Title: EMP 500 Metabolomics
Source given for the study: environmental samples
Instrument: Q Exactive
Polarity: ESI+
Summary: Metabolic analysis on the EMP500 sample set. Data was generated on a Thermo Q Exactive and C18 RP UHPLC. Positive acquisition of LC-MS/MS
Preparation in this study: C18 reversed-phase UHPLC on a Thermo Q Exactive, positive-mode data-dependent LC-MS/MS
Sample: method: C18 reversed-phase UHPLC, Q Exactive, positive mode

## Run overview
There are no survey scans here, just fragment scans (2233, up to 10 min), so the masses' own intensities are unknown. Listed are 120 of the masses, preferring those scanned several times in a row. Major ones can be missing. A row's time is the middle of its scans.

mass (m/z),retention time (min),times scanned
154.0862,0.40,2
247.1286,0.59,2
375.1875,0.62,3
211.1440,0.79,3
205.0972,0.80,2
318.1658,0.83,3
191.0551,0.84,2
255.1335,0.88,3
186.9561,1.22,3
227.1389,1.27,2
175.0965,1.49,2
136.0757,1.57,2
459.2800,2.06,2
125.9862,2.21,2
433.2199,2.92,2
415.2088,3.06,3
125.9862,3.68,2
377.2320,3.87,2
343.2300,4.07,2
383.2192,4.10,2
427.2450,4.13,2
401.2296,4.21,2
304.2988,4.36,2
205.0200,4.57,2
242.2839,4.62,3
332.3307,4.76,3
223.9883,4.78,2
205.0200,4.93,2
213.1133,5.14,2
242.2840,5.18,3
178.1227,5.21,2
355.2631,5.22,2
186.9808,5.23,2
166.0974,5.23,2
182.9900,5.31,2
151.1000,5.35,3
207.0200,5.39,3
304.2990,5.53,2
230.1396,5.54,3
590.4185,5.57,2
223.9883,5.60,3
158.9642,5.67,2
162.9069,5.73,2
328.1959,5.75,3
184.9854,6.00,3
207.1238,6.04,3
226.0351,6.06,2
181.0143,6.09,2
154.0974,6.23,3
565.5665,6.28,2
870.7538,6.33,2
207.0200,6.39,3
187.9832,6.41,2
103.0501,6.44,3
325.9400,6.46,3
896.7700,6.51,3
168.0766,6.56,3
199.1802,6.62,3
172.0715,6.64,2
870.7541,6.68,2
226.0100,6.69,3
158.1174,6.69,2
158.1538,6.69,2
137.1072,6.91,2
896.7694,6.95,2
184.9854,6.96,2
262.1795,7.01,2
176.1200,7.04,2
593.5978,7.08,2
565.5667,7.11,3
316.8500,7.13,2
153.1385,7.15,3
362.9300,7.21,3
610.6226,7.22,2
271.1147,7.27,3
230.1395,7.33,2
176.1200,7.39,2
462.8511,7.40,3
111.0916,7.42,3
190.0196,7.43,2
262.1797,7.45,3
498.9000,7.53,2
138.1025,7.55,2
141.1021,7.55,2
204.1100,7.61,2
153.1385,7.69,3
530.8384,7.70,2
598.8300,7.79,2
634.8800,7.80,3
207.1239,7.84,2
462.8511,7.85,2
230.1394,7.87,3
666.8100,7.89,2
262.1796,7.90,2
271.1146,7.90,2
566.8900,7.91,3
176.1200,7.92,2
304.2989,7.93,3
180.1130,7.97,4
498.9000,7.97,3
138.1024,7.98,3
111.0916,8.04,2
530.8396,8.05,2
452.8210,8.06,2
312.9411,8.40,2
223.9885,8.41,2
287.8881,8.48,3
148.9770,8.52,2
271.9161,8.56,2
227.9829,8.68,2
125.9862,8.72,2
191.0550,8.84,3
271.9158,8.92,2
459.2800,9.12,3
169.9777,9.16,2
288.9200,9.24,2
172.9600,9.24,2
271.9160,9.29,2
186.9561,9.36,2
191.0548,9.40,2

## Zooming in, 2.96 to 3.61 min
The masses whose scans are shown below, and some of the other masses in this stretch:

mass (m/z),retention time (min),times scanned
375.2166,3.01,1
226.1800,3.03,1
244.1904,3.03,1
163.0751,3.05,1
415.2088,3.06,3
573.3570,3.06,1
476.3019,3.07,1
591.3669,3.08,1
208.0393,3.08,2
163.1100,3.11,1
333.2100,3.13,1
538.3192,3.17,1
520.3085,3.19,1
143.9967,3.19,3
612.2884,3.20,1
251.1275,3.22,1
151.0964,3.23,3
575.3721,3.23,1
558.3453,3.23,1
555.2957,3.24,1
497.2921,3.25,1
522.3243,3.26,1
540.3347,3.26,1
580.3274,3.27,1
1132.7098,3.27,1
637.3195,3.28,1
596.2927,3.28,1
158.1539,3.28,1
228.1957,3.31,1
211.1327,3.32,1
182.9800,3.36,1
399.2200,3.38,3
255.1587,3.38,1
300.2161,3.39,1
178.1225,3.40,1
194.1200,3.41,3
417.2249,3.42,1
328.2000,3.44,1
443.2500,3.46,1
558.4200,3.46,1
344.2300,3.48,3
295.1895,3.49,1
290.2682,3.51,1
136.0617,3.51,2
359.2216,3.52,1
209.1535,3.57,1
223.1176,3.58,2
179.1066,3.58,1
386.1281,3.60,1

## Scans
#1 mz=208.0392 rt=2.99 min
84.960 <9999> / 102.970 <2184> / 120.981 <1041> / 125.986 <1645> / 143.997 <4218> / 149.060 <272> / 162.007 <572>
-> Reads as calcium adduct ion (CaC7H10N3O2+). Confidence 0.80.

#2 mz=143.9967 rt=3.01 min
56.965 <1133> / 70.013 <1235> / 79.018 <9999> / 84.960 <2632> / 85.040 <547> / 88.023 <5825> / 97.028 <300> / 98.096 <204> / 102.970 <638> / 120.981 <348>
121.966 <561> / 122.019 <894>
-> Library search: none. Formula: undetermined. By mass alone: 79.018 C5H3O+.

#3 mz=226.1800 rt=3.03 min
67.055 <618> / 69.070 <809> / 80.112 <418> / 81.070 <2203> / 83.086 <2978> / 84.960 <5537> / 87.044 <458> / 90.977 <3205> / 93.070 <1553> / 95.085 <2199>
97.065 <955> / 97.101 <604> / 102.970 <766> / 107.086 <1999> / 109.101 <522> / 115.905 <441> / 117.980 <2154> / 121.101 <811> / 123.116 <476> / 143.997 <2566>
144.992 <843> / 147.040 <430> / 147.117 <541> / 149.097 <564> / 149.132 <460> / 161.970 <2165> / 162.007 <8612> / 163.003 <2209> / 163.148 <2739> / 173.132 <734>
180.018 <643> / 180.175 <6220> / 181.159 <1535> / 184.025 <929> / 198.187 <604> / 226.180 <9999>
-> Best ion formula, uncertain: C13H24NO2+.

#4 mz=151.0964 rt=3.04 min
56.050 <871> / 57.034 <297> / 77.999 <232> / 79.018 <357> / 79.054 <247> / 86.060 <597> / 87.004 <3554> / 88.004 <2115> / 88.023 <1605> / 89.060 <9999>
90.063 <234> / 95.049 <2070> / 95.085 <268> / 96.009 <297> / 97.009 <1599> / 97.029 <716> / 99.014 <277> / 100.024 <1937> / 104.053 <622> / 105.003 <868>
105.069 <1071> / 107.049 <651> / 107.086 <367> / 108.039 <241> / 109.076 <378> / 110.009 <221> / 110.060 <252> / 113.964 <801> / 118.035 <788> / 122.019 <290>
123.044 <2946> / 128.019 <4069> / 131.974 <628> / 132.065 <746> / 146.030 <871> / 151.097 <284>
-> Tentatively Triethylene glycol, OCCOCCOCCO (C6H14O4, [M+H]+). Some main peaks are unassigned, so the spectrum may be mixed.

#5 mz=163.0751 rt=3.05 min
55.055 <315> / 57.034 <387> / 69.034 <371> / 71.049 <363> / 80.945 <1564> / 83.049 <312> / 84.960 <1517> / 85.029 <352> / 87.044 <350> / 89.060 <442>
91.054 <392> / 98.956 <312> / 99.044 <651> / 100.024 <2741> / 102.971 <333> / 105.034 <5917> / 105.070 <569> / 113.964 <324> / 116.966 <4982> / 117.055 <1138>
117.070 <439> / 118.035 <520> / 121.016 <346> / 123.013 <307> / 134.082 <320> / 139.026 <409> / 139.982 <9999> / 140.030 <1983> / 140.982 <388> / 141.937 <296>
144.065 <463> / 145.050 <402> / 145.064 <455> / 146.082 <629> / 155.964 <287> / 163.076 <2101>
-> Composition C10H11O2+; not identified further. This scan alone may not settle the call. Some main peaks are unassigned, so the spectrum may be mixed.

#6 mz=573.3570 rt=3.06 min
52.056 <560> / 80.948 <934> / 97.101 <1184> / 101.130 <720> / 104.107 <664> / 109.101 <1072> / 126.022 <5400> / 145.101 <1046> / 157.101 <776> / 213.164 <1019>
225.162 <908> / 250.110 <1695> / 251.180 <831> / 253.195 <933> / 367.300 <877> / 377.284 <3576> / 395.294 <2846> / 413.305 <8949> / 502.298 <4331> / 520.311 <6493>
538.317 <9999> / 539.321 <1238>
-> Ion C29H53N2O7S+, likely [M+NH4]+ of C29H49NO7S; structure open. Confidence 0.99.
Fragment ions:
  97.101 C7H13+
  104.107 C5H14NO+
  109.101 C8H13+
  126.022 C2H8NO3S+
  145.101 C11H13+
  157.101 C12H13+
  213.164 C16H21+
  250.110 C10H20NO4S+
  251.180 C19H23+
  253.195 C19H25+
  367.300 C26H39O+
  413.305 C27H41O3+
  502.298 C29H44NO4S+
  520.311 C29H46NO5S+

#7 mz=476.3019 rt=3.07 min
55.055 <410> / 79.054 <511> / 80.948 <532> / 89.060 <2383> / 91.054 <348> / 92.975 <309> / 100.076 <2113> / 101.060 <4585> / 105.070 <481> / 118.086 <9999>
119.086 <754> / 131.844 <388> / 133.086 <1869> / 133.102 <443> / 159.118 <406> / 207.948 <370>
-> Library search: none. Ranked ion formulas (unconfirmed): C27H42NO6+, score 0.27. By mass alone: 133.086 C6H13O3+, 119.086 C9H11+, 118.086 C5H12NO2+, 101.060 C5H9O2+, 100.076 C5H10NO+, 89.060 C4H9O2+, 79.054 C6H7+. Commonly read as 133.086 (polyethylene glycol unit), 89.060 (polyethylene glycol unit), though other structures fit.

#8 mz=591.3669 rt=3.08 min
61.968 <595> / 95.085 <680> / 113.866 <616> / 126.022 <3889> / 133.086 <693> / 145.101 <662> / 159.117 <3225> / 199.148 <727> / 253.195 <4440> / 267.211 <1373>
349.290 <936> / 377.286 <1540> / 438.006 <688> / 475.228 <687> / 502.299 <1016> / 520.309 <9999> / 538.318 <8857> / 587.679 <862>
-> Ion C29H55N2O8S+, likely [M+NH4]+ of C29H51NO8S; structure open. Confidence 0.93.
Possible structures for C29H51NO8S [M+NH4]+ (probability):
  CC(CCCC(C)(O)C(=O)NCCS(=O)(=O)O)C1CCC2C3C(O)CC4CC(O)CCC4(C)C3CC(O)C12C (in silico), p=9%
  CC(CCC(O)C(C)C(=O)NCCS(=O)(=O)O)C1CCC2C3C(O)CC4CC(O)CCC4(C)C3CC(O)C12C, p=4%
  other, p=87%
Fragment ions:
  95.085 C7H11+
  126.022 C2H8NO3S+
  145.101 C11H13+
  159.117 C12H15+
  199.148 C15H19+
  253.195 C19H25+
  267.211 C20H27+
  349.290 C26H37+
  502.299 C29H44NO4S+
  520.309 C29H46NO5S+
  538.318 C29H48NO6S+

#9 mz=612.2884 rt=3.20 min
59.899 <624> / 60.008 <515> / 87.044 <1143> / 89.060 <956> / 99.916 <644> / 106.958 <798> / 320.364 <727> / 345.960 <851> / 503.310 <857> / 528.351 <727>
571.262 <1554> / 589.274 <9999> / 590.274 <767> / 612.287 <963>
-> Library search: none. Formula: undetermined. By mass alone: 89.060 C4H9O2+, 87.044 C4H7O2+.

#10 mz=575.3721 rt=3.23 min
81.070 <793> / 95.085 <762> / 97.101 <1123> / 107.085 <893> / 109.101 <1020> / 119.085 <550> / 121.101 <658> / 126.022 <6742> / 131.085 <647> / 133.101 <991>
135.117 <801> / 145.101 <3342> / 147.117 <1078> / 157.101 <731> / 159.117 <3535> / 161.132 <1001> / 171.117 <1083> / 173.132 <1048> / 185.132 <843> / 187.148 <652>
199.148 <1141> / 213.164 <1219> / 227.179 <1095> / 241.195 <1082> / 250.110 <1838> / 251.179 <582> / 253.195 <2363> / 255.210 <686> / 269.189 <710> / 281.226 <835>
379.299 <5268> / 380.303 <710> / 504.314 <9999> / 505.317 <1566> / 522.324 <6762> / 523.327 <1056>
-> [M+NH4]+ of C29H51NO7S; a weak lead is CC(CCCC(C)C1CCC2C3C(O)CC4CC(O)CCC4(C)C3CC(O)C12C)C(=O)NCCS(=O)(=O)O or something close to it. Confidence 0.52.
Possible structures for C29H51NO7S [M+NH4]+ (probability):
  CC(CCCC(C)C1CCC2C3C(O)CC4CC(O)CCC4(C)C3CC(O)C12C)C(=O)NCCS(=O)(=O)O, p=27%
  CC(CCCC(C)C1CCC2C3C(O)CC4CC(O)CC(O)C4(C)C3CCC12C)C(=O)NCCS(=O)(=O)O, p=3%
  other, p=70%
Fragment ions:
  81.070 C6H9+
  95.085 C7H11+
  97.101 C7H13+
  107.085 C8H11+
  109.101 C8H13+
  119.085 C9H11+
  121.101 C9H13+
  126.022 C2H8NO3S+
  131.085 C10H11+
  133.101 C10H13+
  135.117 C10H15+
  145.101 C11H13+
  147.117 C11H15+
  157.101 C12H13+
  159.117 C12H15+
  161.132 C12H17+
  171.117 C13H15+
  173.132 C13H17+
  185.132 C14H17+
  187.148 C14H19+
  199.148 C15H19+
  213.164 C16H21+
  227.179 C17H23+
  241.195 C18H25+
  250.110 C10H20NO4S+
  253.195 C19H25+
  255.210 C19H27+
  269.189 C19H25O+
  281.226 C21H29+
  504.314 C29H46NO4S+
  522.324 C29H48NO5S+

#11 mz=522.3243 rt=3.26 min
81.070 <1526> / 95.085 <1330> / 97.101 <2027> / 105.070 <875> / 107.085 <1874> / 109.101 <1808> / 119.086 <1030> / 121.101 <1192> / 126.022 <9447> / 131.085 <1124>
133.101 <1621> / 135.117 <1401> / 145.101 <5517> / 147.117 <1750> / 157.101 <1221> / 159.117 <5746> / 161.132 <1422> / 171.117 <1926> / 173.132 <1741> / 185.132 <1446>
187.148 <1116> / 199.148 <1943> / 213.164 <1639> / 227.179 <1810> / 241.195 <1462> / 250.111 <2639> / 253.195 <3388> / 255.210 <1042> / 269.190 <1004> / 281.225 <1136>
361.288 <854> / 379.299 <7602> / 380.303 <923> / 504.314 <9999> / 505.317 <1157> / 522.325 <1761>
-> Comes out with scan 10, and the two masses fit one molecule, C29H51NO7S, as [M+NH4]+ there and [M+H-2H2O]+ here. That would make the ion C29H48NO5S+.
Fragment ions:
  81.070 C6H9+
  95.085 C7H11+
  105.070 C8H9+
  107.085 C8H11+
  109.101 C8H13+
  119.086 C9H11+
  126.022 C2H8NO3S+
  131.085 C10H11+
  133.101 C10H13+
  145.101 C11H13+
  147.117 C11H15+
  157.101 C12H13+
  159.117 C12H15+
  161.132 C12H17+
  171.117 C13H15+
  173.132 C13H17+
  185.132 C14H17+
  187.148 C14H19+
  199.148 C15H19+
  213.164 C16H21+
  227.179 C17H23+
  241.195 C18H25+
  250.111 C10H20NO4S+
  253.195 C19H25+
  255.210 C19H27+
  269.190 C19H25O+
  361.288 C27H37+
  379.299 C27H39O+
  504.314 C29H46NO4S+
  522.325 C29H48NO5S+ (precursor)

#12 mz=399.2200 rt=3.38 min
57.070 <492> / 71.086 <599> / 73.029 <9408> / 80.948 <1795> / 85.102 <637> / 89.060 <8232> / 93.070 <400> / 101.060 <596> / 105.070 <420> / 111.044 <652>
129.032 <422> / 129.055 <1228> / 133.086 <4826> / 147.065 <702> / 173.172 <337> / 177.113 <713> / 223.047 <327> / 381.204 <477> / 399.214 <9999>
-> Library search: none. Ranked ion formulas (unconfirmed): C21H35O5S+, score 0.79. Under C21H35O5S+: fragments: 147.065 C6H11O4+, 129.055 C6H9O3+, 111.044 C6H7O2+, 105.070 C8H9+, 101.060 C5H9O2+, 93.070 C7H9+, 85.102 C6H13+, 73.029 C3H5O2+, 71.086 C5H11+, 57.070 C4H9+.

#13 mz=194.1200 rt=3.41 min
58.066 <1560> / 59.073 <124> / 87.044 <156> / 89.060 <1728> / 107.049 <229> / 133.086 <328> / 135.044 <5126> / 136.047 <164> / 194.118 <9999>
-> Ion C11H16NO2+, likely [M+H]+ of C11H15NO2; structure open. Confidence 0.84.
Possible structures for C11H15NO2 [M+H]+ (probability):
  Butyl 4-aminobenzoate, CCCCOC(=O)c1ccc(N)cc1, p=20%
  pentyl pyridine-4-carboxylate, CCCCCOC(=O)c1ccncc1, p=4%
  other, p=76%
Fragment ions:
  58.066 C3H8N+
  107.049 C7H7O+
  135.044 C8H7O2+
  194.118 C11H16NO2+ (precursor)

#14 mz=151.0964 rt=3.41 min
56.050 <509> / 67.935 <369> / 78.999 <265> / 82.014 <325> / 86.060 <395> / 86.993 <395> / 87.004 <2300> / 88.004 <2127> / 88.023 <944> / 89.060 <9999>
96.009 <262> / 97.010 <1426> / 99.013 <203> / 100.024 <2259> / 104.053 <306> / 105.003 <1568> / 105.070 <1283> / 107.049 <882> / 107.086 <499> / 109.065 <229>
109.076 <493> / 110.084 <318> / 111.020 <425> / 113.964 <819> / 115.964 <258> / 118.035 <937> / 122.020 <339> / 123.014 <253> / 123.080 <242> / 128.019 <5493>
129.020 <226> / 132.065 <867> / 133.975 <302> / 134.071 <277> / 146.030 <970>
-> Likely Triethylene glycol, OCCOCCOCCO (C6H14O4, [M+H]+). Some main peaks are unassigned, so the spectrum may be mixed.

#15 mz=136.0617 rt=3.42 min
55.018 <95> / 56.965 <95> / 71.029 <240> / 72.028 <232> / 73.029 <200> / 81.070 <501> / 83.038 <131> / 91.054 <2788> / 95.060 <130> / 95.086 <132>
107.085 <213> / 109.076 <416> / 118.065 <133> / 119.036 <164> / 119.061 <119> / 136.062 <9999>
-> Best ion formula, uncertain: C5H6N5+.

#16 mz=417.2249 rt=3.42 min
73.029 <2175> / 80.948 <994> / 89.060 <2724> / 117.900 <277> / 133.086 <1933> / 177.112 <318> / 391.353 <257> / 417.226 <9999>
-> Ion C22H34NaO6+, likely [M+Na]+ of C22H34O6; structure open. This scan alone may not settle the call. Confidence 0.82.
Fragment ions:
  73.029 C3H5O2+
  417.226 C22H34NaO6+ (precursor)

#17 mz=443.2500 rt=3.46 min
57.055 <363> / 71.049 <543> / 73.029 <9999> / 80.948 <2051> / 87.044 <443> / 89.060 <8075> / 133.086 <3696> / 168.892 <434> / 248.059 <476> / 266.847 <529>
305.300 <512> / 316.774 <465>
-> Ion C19H39O11+, likely [M+H]+ of C19H38O11; structure open. Confidence 0.75.
Possible structures for C19H38O11 [M+H]+ (probability):
  O=COCCOCCOCCOCCOCCOCCOCCOCCOCCO (in silico), p=17%
  O=C(O)CCOCCOCCOCCOCCOCCOCCOCCOCCO, p=5%
  other, p=78%
Fragment ions:
  71.049 C4H7O+
  73.029 C3H5O2+
  87.044 C4H7O2+
  89.060 C4H9O2+
  133.086 C6H13O3+

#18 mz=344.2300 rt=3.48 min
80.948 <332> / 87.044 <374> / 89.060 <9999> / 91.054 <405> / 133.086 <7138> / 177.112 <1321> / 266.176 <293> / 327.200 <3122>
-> Best ion formula, uncertain: C22H31O3+. The selected precursor is its M+1 isotope peak. Confidence 0.89.

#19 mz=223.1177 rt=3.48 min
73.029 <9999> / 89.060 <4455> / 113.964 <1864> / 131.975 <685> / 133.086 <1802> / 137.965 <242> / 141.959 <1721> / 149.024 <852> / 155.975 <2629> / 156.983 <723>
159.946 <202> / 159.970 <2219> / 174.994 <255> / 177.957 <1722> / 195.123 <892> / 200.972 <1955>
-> Tentatively 2-[2-[2-(2-hydroxyethoxy)ethoxy]ethoxy]ethyl formate, O=COCCOCCOCCOCCO (C9H18O6, [M+H]+). Confidence 0.51.
Possible structures for C9H18O6 [M+H]+ (probability):
  2-[2-[2-(2-hydroxyethoxy)ethoxy]ethoxy]ethyl formate, O=COCCOCCOCCOCCO, p=51%
  other, p=49%
Fragment ions:
  73.029 C3H5O2+
  89.060 C4H9O2+
  133.086 C6H13O3+
  195.123 C8H19O5+

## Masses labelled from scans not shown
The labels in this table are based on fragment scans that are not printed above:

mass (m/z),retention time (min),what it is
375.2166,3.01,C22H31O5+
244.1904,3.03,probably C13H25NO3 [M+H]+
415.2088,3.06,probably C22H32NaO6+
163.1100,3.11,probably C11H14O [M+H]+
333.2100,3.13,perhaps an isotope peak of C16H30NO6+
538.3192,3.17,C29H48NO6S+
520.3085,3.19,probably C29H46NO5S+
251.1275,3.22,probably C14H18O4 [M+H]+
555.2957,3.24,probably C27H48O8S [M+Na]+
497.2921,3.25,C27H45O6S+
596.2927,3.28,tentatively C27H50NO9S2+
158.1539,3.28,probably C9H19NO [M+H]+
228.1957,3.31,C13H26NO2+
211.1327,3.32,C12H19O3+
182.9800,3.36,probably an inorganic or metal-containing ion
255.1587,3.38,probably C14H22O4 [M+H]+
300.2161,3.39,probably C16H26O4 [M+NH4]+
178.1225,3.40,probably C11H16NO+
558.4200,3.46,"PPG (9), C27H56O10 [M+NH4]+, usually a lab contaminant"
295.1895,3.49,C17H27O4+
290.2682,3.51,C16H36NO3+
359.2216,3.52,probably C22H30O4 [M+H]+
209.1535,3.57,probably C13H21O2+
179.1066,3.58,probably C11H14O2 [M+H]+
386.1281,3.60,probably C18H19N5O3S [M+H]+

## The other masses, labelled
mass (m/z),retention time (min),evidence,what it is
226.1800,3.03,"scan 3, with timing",probably [M+H-H2O]+ of the molecule that gives 244.1904 (C13H25NO3)
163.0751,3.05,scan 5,probably C10H11O2+ (the spectrum may be mixed)
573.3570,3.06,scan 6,probably C29H49NO7S [M+NH4]+
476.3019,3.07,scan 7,unlabelled
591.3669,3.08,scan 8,probably C29H51NO8S [M+NH4]+
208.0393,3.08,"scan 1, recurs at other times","probably a calcium adduct ion (perhaps background, or a peak's tail)"
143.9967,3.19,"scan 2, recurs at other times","unlabelled (perhaps background, or a peak's tail)"
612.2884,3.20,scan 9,unlabelled
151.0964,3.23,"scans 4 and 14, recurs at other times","likely Triethylene glycol, C6H14O4 [M+H]+ (the spectrum may be mixed), usually a lab contaminant (perhaps background, or a peak's tail)"
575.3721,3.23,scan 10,"tentatively CC(CCCC(C)C1CCC2C3C(O)CC4CC(O)CCC4(C)C3CC(O)C12C)C(=O)NCCS(=O)(=O)O or an isomer, C29H51NO7S [M+NH4]+"
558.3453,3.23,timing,probably [M+H]+ of the molecule that gives 575.3721 (C29H51NO7S)
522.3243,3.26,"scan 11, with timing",probably [M+H-2H2O]+ of the molecule that gives 575.3721 (C29H51NO7S)
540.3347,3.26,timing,probably [M+H-H2O]+ of the molecule that gives 575.3721 (C29H51NO7S)
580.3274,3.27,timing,probably [M+Na]+ of the molecule that gives 575.3721 (C29H51NO7S)
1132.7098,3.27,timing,probably [2M+NH4]+ of the molecule that gives 575.3721 (C29H51NO7S)
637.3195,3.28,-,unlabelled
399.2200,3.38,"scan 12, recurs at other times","unlabelled (perhaps background, or a peak's tail)"
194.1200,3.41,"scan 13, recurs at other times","probably C11H15NO2 [M+H]+ (perhaps background, or a peak's tail)"
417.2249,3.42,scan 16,probably C22H34O6 [M+Na]+
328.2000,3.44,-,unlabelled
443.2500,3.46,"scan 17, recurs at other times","probably C19H38O11 [M+H]+ (perhaps background, or a peak's tail)"
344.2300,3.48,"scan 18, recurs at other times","perhaps an isotope peak of C22H31O3+ (perhaps background, or a peak's tail)"
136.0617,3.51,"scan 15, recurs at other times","tentatively C5H6N5+ (perhaps background, or a peak's tail)"
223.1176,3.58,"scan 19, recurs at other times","tentatively 2-[2-[2-(2-hydroxyethoxy)ethoxy]ethoxy]ethyl formate, C9H18O6 [M+H]+, usually a lab contaminant (perhaps background, or a peak's tail)"

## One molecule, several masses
- At 3.03 min, 2 masses probably come from one molecule, C13H25NO3: 244.1904 [M+H]+ and 226.1800 [M+H-H2O]+.
- At 3.23 min, 6 masses probably come from one molecule, tentatively CC(CCCC(C)C1CCC2C3C(O)CC4CC(O)CCC4(C)C3CC(O)C12C)C(=O)NCCS(=O)(=O)O or an isomer (C29H51NO7S): 575.3721 [M+NH4]+, 558.3453 [M+H]+, 580.3274 [M+Na]+, 540.3347 [M+H-H2O]+, 522.3243 [M+H-2H2O]+ and 1132.7098 [2M+NH4]+.